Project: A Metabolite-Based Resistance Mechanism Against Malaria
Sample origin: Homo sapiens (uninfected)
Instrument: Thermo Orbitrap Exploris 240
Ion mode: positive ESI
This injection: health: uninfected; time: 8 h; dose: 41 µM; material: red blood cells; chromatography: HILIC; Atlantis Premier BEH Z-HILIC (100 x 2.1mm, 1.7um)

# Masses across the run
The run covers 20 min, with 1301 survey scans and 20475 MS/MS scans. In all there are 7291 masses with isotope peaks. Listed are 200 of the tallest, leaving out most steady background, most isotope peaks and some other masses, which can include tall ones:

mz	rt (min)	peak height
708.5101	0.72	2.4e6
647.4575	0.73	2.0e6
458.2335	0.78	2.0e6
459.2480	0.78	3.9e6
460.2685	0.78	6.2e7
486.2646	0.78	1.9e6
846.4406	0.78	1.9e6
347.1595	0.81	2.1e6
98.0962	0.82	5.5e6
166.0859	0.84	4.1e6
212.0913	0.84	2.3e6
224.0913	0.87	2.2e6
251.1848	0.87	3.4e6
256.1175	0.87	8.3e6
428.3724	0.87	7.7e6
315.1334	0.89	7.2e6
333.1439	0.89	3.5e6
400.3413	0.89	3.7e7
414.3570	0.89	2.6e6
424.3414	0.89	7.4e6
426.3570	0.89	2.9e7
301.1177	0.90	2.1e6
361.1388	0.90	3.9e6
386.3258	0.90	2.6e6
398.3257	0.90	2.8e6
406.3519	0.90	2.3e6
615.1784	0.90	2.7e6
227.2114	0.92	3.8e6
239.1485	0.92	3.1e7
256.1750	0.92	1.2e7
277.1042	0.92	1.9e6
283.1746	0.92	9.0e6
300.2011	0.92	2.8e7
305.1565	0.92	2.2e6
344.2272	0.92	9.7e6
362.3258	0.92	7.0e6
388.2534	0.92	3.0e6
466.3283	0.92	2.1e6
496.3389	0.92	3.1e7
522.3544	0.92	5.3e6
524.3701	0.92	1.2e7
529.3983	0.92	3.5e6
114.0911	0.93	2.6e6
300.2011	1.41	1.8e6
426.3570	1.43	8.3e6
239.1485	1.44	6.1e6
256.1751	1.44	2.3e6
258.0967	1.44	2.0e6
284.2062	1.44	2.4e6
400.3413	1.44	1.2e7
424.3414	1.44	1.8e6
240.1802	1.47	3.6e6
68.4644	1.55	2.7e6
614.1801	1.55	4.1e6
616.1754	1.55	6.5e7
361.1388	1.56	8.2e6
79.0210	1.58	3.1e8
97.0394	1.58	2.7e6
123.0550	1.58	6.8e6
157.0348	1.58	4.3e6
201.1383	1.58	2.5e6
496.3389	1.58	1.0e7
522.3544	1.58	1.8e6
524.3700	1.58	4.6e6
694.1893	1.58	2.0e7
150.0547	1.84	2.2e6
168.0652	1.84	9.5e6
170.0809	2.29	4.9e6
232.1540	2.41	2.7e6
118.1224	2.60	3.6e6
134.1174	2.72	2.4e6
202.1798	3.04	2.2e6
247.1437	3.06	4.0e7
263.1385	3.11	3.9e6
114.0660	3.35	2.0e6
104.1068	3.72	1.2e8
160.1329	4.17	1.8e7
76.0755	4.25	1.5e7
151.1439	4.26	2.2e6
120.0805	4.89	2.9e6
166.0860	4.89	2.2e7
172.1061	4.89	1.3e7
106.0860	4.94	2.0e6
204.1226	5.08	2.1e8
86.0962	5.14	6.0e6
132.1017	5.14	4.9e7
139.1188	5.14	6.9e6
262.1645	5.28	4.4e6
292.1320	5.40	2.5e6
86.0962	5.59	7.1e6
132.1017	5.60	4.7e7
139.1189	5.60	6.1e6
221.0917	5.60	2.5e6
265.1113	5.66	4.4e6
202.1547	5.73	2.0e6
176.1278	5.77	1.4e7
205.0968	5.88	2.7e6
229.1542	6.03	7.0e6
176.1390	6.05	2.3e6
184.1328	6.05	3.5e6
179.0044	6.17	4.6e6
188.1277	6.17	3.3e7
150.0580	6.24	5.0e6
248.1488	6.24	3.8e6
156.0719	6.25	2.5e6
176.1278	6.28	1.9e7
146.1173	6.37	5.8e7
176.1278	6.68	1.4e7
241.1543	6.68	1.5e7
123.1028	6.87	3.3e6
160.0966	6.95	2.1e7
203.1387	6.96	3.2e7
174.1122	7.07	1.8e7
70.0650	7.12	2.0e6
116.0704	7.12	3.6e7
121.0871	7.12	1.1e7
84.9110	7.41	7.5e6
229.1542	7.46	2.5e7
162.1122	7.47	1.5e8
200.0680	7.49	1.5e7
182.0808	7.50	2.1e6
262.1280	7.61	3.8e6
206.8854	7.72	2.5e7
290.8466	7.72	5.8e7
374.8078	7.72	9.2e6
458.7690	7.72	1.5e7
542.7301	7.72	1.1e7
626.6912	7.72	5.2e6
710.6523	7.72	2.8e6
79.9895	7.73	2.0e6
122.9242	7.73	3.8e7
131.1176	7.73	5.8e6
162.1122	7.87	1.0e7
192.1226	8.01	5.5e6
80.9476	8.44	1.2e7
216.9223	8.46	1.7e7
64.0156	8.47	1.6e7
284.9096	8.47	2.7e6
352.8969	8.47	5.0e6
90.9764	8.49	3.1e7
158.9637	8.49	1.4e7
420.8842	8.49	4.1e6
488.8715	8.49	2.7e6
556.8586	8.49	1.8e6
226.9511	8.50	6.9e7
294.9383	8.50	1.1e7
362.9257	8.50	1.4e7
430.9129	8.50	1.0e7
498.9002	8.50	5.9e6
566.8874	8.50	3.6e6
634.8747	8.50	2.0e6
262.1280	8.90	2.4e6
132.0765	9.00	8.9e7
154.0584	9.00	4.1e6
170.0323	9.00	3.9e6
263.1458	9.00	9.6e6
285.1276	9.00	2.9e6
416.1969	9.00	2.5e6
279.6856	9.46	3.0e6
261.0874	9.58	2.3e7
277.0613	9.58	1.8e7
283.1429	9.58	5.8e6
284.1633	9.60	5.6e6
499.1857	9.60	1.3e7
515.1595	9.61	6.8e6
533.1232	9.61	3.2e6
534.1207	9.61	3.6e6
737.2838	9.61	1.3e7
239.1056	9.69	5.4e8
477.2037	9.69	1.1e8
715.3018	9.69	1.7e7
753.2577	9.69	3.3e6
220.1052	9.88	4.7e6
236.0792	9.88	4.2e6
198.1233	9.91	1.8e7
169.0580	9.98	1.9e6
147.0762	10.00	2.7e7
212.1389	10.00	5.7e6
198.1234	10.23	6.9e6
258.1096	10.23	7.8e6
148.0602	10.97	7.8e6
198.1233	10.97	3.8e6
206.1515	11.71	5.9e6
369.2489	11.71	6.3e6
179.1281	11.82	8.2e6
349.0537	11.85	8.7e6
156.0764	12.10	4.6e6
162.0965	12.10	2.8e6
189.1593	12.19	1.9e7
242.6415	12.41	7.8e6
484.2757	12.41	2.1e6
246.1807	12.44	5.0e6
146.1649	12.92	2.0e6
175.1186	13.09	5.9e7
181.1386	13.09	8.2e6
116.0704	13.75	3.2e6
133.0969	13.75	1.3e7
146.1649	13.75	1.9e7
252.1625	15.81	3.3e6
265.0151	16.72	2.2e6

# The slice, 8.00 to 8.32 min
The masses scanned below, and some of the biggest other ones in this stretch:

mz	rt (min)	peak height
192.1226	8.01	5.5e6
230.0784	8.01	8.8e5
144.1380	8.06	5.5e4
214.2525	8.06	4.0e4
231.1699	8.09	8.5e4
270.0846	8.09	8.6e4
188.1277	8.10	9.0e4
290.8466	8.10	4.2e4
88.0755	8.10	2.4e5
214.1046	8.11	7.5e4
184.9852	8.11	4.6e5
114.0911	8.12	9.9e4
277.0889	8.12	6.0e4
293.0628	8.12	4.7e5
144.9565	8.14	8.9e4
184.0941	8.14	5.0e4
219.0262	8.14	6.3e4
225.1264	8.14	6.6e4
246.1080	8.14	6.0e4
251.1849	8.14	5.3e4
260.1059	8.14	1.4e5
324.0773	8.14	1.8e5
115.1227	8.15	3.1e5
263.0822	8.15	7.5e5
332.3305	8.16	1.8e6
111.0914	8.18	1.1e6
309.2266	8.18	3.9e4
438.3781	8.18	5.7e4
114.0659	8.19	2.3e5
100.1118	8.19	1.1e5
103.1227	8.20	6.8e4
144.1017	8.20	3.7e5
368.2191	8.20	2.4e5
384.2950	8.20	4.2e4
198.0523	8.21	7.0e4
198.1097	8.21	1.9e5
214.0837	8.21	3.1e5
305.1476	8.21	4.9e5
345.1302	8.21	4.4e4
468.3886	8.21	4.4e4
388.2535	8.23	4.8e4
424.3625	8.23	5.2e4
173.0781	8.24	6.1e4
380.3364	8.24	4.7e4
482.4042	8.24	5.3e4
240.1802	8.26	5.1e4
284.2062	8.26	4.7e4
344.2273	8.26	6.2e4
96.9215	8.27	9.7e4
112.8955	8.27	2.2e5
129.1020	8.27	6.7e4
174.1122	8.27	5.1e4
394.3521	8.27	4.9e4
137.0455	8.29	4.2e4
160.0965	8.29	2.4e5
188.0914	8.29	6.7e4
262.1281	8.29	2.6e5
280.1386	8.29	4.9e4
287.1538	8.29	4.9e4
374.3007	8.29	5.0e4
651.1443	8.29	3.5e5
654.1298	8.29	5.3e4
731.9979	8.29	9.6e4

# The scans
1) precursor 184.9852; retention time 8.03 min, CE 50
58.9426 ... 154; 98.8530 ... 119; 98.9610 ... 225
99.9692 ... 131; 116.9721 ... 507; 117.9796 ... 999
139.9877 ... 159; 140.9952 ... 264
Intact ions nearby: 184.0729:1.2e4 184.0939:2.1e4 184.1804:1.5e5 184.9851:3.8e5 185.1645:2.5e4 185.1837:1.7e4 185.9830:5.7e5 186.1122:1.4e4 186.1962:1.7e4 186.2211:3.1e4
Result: Reads as inorganic or metal-containing ion.

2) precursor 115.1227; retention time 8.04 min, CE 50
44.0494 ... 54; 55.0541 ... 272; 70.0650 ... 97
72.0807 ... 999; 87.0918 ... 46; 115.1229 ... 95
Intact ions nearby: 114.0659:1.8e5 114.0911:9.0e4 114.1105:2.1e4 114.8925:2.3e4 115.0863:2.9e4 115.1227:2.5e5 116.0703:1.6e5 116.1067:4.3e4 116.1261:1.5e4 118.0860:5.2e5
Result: Ion C6H15N2+, likely [M+H]+ of C6H14N2; structure open.
Fragment ions:
  44.0494 = C2H6N+ (loss of C4H9N)
  55.0541 = C4H7+ (loss of C2H8N2)
  70.0650 = C4H8N+ (loss of C2H7N)
  72.0807 = C4H10N+ (loss of C2H5N)
  87.0918 = C4H11N2+ (loss of C2H4)
  115.1229 = precursor
Candidates for C6H14N2 [M+H]+, with the chance of each:
  2,4,5-trimethylimidazolidine, CC1NC(C)C(C)N1: 0.05
  2-methyl-1,3-diazepane, CC1NCCCCN1: 0.04
  N'-ethenylbutane-1,4-diamine, C=CNCCCCN: 0.04
  2-(aziridin-1-yl)-2-methylpropan-1-amine, CC(C)(CN)N1CC1: 0.03
  none of these: 0.84

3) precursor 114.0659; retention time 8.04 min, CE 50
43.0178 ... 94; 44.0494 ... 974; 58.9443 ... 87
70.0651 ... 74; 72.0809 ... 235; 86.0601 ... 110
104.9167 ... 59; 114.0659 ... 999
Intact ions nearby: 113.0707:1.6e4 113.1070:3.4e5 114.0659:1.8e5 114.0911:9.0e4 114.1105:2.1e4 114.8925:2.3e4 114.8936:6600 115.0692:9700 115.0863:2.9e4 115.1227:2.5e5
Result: [M+H]+ of C4H7N3O, probably Creatinine, CN1CC(=O)NC1=N. Likely class: Carboxylic acids and derivatives.
Fragment ions:
  43.0178 = C2H3O+ (loss of C2H5N3)
  44.0494 = C2H6N+ (loss of C2H2N2O)
  114.0659 = precursor
Candidates for C4H7N3O [M+H]+, with the chance of each:
  Creatinine, CN1CC(=O)NC1=N: 0.86
  none of these: 0.14

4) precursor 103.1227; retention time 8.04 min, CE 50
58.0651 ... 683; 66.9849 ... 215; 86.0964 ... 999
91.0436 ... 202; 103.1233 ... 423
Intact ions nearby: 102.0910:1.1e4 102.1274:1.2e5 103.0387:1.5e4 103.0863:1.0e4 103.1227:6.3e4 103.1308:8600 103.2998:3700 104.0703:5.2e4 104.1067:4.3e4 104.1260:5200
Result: Ion C5H15N2+, likely [M+H]+ of C5H14N2; structure open. Likely class: Organonitrogen compounds.
Fragment ions:
  58.0651 = C3H8N+ (loss of C2H7N)
  86.0964 = C5H12N+ (loss of NH3)
  103.1233 = precursor
Candidates for C5H14N2 [M+H]+, with the chance of each:
  Dimethylaminopropylamine, CN(C)CCCN: 0.35
  Cadaverine, NCCCCCN: 0.03
  none of these: 0.62

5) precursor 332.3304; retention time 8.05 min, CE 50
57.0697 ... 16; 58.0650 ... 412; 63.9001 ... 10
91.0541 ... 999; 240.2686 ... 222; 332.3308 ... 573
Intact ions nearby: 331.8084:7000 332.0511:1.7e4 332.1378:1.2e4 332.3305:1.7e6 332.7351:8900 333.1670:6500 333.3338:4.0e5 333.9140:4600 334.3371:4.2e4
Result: The ion is C23H42N+. Likely class: Benzene and substituted derivatives.
Fragment ions:
  58.0650 = C3H8N+
  91.0541 = C7H7+
  240.2686 = C16H34N+ (loss of C7H8)
  332.3308 = precursor

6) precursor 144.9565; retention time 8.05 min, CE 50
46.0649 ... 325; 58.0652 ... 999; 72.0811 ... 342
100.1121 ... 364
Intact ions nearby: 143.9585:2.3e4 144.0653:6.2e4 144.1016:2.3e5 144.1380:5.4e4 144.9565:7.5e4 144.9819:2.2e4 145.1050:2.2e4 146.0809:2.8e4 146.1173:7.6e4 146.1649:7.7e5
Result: Reads as inorganic or metal-containing ion. This scan alone may not settle the call. The spectrum may be mixed.

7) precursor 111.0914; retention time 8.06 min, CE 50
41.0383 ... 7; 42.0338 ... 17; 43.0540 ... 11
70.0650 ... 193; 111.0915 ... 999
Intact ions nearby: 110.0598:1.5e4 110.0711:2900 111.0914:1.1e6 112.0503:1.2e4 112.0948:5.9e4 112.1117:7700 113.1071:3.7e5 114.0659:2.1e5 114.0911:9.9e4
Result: The ion is C6H11N2+.
Fragment ions:
  42.0338 = C2H4N+ (loss of C4H7N)
  43.0540 = C3H7+ (loss of C3H4N2)
  70.0650 = C4H8N+ (loss of C2H3N)
  111.0915 = precursor

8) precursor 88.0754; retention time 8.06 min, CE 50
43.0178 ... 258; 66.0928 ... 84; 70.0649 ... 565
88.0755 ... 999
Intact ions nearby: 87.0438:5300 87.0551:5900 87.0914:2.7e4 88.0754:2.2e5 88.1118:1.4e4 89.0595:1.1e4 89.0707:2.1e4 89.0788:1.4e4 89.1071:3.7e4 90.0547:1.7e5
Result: Ion C4H10NO+, likely [M+H]+ of C4H9NO; structure open.
Fragment ions:
  43.0178 = C2H3O+ (loss of C2H7N)
  70.0649 = C4H8N+ (loss of H2O)
  88.0755 = precursor
Candidates for C4H9NO [M+H]+, with the chance of each:
  2-(1-Aziridinyl)ethanol, OCCN1CC1: 0.17
  3-aminobut-3-en-2-ol, C=C(N)C(C)O: 0.05
  none of these: 0.78

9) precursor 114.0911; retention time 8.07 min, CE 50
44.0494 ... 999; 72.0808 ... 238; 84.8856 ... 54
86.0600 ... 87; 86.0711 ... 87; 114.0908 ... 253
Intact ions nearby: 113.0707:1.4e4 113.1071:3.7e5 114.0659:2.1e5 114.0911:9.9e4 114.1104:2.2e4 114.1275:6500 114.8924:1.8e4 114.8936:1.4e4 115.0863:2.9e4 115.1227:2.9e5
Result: The ion is C6H12NO+.
Fragment ions:
  44.0494 = C2H6N+ (loss of C4H6O)
  72.0808 = C4H10N+ (loss of C2H2O)
  86.0600 = C4H8NO+ (loss of C2H4)
  114.0908 = precursor

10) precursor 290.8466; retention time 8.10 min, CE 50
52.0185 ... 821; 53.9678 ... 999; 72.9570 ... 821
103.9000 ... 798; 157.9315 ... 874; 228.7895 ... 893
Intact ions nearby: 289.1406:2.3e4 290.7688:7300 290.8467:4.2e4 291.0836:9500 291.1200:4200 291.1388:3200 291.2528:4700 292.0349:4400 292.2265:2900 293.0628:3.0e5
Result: Reads as inorganic or metal-containing ion.

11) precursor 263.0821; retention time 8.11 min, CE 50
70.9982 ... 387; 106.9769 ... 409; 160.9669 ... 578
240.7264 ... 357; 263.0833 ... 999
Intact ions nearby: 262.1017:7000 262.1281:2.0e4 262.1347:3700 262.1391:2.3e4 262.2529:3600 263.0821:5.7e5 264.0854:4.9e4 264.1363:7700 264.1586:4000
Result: The ion is C8H20KN2O3S+. Likely class: Organic sulfonic acids and derivatives. This ion alone may not settle the call.
Fragment ions:
  160.9669 = C3H6KO3S+ (loss of C5H14N2)
  263.0833 = precursor

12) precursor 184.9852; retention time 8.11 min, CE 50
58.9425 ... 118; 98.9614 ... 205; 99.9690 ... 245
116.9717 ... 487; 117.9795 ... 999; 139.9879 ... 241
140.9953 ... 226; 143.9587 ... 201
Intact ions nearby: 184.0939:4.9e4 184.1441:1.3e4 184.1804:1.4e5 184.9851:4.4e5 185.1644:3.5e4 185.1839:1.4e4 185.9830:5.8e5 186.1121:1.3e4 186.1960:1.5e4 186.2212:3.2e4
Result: Reads as inorganic or metal-containing ion.

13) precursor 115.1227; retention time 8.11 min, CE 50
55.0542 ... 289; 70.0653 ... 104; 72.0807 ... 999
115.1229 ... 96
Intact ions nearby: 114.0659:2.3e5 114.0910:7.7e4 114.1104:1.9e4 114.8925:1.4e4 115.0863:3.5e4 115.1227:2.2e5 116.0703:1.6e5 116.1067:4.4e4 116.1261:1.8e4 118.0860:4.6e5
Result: Ion C6H15N2+, likely [M+H]+ of C6H14N2; structure open.
Fragment ions:
  55.0542 = C4H7+ (loss of C2H8N2)
  70.0653 = C4H8N+ (loss of C2H7N)
  72.0807 = C4H10N+ (loss of C2H5N)
  115.1229 = precursor
Candidates for C6H14N2 [M+H]+, with the chance of each:
  2,4,5-trimethylimidazolidine, CC1NC(C)C(C)N1: 0.05
  2-methyl-1,3-diazepane, CC1NCCCCN1: 0.04
  N'-ethenylbutane-1,4-diamine, C=CNCCCCN: 0.04
  2-(aziridin-1-yl)-2-methylpropan-1-amine, CC(C)(CN)N1CC1: 0.03
  none of these: 0.84

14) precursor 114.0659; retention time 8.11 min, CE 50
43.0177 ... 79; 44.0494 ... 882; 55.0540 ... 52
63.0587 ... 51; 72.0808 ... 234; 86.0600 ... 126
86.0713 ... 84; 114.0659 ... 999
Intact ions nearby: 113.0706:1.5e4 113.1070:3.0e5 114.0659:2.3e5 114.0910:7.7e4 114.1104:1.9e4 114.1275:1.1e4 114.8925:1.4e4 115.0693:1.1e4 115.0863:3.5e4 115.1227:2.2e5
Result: [M+H]+ of C4H7N3O, probably Creatinine, CN1CC(=O)NC1=N. Likely class: Carboxylic acids and derivatives.
Fragment ions:
  43.0177 = C2H3O+ (loss of C2H5N3)
  44.0494 = C2H6N+ (loss of C2H2N2O)
  86.0713 = C3H8N3+ (loss of CO)
  114.0659 = precursor
Candidates for C4H7N3O [M+H]+, with the chance of each:
  Creatinine, CN1CC(=O)NC1=N: 0.87
  none of these: 0.13

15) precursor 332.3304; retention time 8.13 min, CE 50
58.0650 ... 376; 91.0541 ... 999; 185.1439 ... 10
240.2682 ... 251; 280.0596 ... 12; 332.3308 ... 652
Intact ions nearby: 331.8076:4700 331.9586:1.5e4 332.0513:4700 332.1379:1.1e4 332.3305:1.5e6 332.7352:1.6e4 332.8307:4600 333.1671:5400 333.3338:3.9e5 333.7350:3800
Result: The ion is C23H42N+.
Fragment ions:
  58.0650 = C3H8N+
  91.0541 = C7H7+
  240.2682 = C16H34N+ (loss of C7H8)
  332.3308 = precursor

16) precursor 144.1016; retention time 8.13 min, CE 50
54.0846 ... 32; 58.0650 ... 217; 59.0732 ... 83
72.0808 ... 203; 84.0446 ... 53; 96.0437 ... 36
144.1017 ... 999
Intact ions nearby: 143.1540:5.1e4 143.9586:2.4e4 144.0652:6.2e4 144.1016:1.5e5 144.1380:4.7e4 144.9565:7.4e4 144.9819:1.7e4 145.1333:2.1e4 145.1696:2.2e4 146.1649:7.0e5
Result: The ion is C7H14NO2+.
Fragment ions:
  58.0650 = C3H8N+ (loss of C4H6O2)
  72.0808 = C4H10N+ (loss of C3H4O2)
  84.0446 = C4H6NO+ (loss of C3H8O)
  96.0437 = C5H6NO+
  144.1017 = precursor

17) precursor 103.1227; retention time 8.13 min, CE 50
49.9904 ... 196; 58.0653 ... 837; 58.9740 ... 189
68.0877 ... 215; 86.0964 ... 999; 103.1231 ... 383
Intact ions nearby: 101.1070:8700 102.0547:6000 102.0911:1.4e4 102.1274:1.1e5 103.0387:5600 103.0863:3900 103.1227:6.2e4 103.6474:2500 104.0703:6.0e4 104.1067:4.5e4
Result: Ion C5H15N2+, likely [M+H]+ of C5H14N2; structure open. Likely class: Organonitrogen compounds.
Fragment ions:
  58.0653 = C3H8N+ (loss of C2H7N)
  86.0964 = C5H12N+ (loss of NH3)
  103.1231 = precursor
Candidates for C5H14N2 [M+H]+, with the chance of each:
  Dimethylaminopropylamine, CN(C)CCCN: 0.13
  2-methylbutane-1,1-diamine, CCC(C)C(N)N: 0.07
  N-Isopropylethylenediamine, CC(C)NCCN: 0.06
  2-N'-ethylpropane-2,2-diamine, CCNC(C)(C)N: 0.05
  none of these: 0.69

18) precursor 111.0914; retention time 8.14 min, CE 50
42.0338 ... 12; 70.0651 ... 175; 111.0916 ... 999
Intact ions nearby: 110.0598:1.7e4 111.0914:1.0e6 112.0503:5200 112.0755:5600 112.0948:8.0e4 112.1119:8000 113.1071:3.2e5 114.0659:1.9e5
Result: The ion is C6H11N2+. This scan alone may not settle the call.
Fragment ions:
  42.0338 = C2H4N+ (loss of C4H7N)
  70.0651 = C4H8N+ (loss of C2H3N)
  111.0916 = precursor

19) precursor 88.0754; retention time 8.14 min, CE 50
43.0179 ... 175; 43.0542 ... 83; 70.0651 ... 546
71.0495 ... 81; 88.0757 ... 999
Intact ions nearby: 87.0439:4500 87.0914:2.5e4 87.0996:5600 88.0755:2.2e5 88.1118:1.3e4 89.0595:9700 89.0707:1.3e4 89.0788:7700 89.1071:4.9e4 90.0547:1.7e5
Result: Ion C4H10NO+, likely [M+H]+ of C4H9NO; structure open.
Fragment ions:
  43.0179 = C2H3O+ (loss of C2H7N)
  43.0542 = C3H7+ (loss of CH3NO)
  70.0651 = C4H8N+ (loss of H2O)
  71.0495 = C4H7O+ (loss of NH3)
  88.0757 = precursor

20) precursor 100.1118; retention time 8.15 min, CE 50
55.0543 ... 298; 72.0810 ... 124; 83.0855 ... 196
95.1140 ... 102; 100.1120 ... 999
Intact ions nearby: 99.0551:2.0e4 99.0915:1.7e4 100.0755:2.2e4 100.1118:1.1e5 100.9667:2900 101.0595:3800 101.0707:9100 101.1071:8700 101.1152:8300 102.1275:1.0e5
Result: Ion C6H14N+, likely [M+H]+ of C6H13N; structure open. Likely class: Organonitrogen compounds.
Fragment ions:
  55.0543 = C4H7+ (loss of C2H7N)
  72.0810 = C4H10N+ (loss of C2H4)
  83.0855 = C6H11+ (loss of NH3)
  100.1120 = precursor
Candidates for C6H13N [M+H]+, with the chance of each:
  Cyclohexylamine, NC1CCCCC1: 0.12
  2,2,3,3-tetramethylaziridine, CC1(C)NC1(C)C: 0.04
  none of these: 0.84

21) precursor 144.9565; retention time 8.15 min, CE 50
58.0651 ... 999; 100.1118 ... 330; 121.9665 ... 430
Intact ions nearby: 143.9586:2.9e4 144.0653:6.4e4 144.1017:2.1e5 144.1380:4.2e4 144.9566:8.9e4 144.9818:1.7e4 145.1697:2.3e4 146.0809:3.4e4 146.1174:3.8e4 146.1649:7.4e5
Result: Reads as inorganic or metal-containing ion. This scan alone may not settle the call. The spectrum may be mixed.

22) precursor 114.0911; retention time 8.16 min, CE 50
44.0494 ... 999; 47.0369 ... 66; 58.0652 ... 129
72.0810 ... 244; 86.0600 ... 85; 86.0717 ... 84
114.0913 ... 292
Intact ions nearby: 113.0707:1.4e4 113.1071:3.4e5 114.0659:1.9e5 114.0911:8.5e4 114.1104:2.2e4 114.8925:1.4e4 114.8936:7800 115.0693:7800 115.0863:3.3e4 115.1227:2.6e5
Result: The ion is C6H12NO+.
Fragment ions:
  44.0494 = C2H6N+ (loss of C4H6O)
  58.0652 = C3H8N+ (loss of C3H4O)
  72.0810 = C4H10N+ (loss of C2H2O)
  86.0600 = C4H8NO+ (loss of C2H4)
  114.0913 = precursor

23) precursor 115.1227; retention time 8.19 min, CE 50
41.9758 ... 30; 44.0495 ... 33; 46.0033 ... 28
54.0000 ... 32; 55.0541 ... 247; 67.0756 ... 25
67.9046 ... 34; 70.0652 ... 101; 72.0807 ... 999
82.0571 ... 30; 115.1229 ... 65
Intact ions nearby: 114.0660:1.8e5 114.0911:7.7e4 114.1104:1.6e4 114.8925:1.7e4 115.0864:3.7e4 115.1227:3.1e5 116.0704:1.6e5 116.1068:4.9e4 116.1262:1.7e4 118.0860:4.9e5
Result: Ion C6H15N2+, likely [M+H]+ of C6H14N2; structure open.
Fragment ions:
  55.0541 = C4H7+ (loss of C2H8N2)
  70.0652 = C4H8N+ (loss of C2H7N)
  72.0807 = C4H10N+ (loss of C2H5N)
  115.1229 = precursor
Candidates for C6H14N2 [M+H]+, with the chance of each:
  2,4,5-trimethylimidazolidine, CC1NC(C)C(C)N1: 0.05
  2-methyl-1,3-diazepane, CC1NCCCCN1: 0.04
  N'-ethenylbutane-1,4-diamine, C=CNCCCCN: 0.04
  2-(aziridin-1-yl)-2-methylpropan-1-amine, CC(C)(CN)N1CC1: 0.03
  none of these: 0.84

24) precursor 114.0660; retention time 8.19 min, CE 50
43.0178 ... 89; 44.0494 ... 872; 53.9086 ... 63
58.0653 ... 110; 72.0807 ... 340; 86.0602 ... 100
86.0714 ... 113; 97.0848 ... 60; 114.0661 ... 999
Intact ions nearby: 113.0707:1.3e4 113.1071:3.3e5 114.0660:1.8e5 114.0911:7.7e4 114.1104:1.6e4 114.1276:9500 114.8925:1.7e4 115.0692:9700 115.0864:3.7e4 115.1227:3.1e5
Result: [M+H]+ of C4H7N3O, probably Creatinine, CN1CC(=O)NC1=N.
Fragment ions:
  43.0178 = C2H3O+ (loss of C2H5N3)
  44.0494 = C2H6N+ (loss of C2H2N2O)
  58.0653 = C3H8N+ (loss of CN2O)
  86.0714 = C3H8N3+ (loss of CO)
  114.0661 = precursor
Candidates for C4H7N3O [M+H]+, with the chance of each:
  Creatinine, CN1CC(=O)NC1=N: 0.87
  none of these: 0.13

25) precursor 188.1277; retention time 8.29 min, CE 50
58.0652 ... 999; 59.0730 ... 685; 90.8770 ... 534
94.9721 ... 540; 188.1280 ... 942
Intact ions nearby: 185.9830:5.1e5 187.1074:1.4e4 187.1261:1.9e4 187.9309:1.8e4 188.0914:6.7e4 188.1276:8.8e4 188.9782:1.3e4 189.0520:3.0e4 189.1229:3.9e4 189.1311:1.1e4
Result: The ion is C9H18NO3+.
Fragment ions:
  58.0652 = C3H8N+ (loss of C6H10O3)
  188.1280 = precursor

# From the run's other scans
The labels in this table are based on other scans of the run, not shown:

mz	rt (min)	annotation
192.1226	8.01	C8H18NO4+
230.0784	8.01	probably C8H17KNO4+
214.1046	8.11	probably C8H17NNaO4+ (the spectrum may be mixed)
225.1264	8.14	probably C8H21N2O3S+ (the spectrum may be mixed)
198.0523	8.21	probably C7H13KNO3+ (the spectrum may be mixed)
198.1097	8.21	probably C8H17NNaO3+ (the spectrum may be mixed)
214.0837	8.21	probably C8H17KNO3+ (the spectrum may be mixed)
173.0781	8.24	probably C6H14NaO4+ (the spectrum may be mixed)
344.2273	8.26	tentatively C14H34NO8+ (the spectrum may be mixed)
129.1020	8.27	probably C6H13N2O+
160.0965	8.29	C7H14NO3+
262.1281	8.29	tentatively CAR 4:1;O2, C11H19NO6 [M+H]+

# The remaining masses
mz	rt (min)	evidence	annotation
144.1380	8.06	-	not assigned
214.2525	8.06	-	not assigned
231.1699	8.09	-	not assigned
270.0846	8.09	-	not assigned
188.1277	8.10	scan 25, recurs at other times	C9H18NO3+ (perhaps background, or a peak's tail)
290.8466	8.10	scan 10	probably an inorganic or metal-containing ion
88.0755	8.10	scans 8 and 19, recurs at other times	probably C4H9NO [M+H]+ (perhaps background, or a peak's tail)
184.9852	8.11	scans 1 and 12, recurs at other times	probably an inorganic or metal-containing ion (perhaps background, or a peak's tail)
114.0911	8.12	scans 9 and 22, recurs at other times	C6H12NO+ (perhaps background, or a peak's tail)
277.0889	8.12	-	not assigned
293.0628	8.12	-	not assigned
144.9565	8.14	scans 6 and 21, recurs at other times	probably an inorganic or metal-containing ion (perhaps background, or a peak's tail)
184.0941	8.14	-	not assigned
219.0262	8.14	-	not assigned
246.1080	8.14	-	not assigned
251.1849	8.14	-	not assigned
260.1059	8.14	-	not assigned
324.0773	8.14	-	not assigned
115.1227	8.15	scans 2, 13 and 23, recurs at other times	probably C6H14N2 [M+H]+ (perhaps background, or a peak's tail)
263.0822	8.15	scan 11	probably C8H20KN2O3S+
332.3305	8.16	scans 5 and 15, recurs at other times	C23H42N+ (perhaps background, or a peak's tail)
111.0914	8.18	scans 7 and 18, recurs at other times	C6H11N2+ (perhaps background, or a peak's tail)
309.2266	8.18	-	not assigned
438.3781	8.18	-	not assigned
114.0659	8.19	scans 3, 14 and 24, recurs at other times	likely Creatinine, C4H7N3O [M+H]+ (perhaps background, or a peak's tail)
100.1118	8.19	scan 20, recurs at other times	probably C6H13N [M+H]+ (perhaps background, or a peak's tail)
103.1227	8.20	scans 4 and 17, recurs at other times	probably C5H14N2 [M+H]+ (perhaps background, or a peak's tail)
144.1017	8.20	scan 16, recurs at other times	C7H14NO2+ (perhaps background, or a peak's tail)
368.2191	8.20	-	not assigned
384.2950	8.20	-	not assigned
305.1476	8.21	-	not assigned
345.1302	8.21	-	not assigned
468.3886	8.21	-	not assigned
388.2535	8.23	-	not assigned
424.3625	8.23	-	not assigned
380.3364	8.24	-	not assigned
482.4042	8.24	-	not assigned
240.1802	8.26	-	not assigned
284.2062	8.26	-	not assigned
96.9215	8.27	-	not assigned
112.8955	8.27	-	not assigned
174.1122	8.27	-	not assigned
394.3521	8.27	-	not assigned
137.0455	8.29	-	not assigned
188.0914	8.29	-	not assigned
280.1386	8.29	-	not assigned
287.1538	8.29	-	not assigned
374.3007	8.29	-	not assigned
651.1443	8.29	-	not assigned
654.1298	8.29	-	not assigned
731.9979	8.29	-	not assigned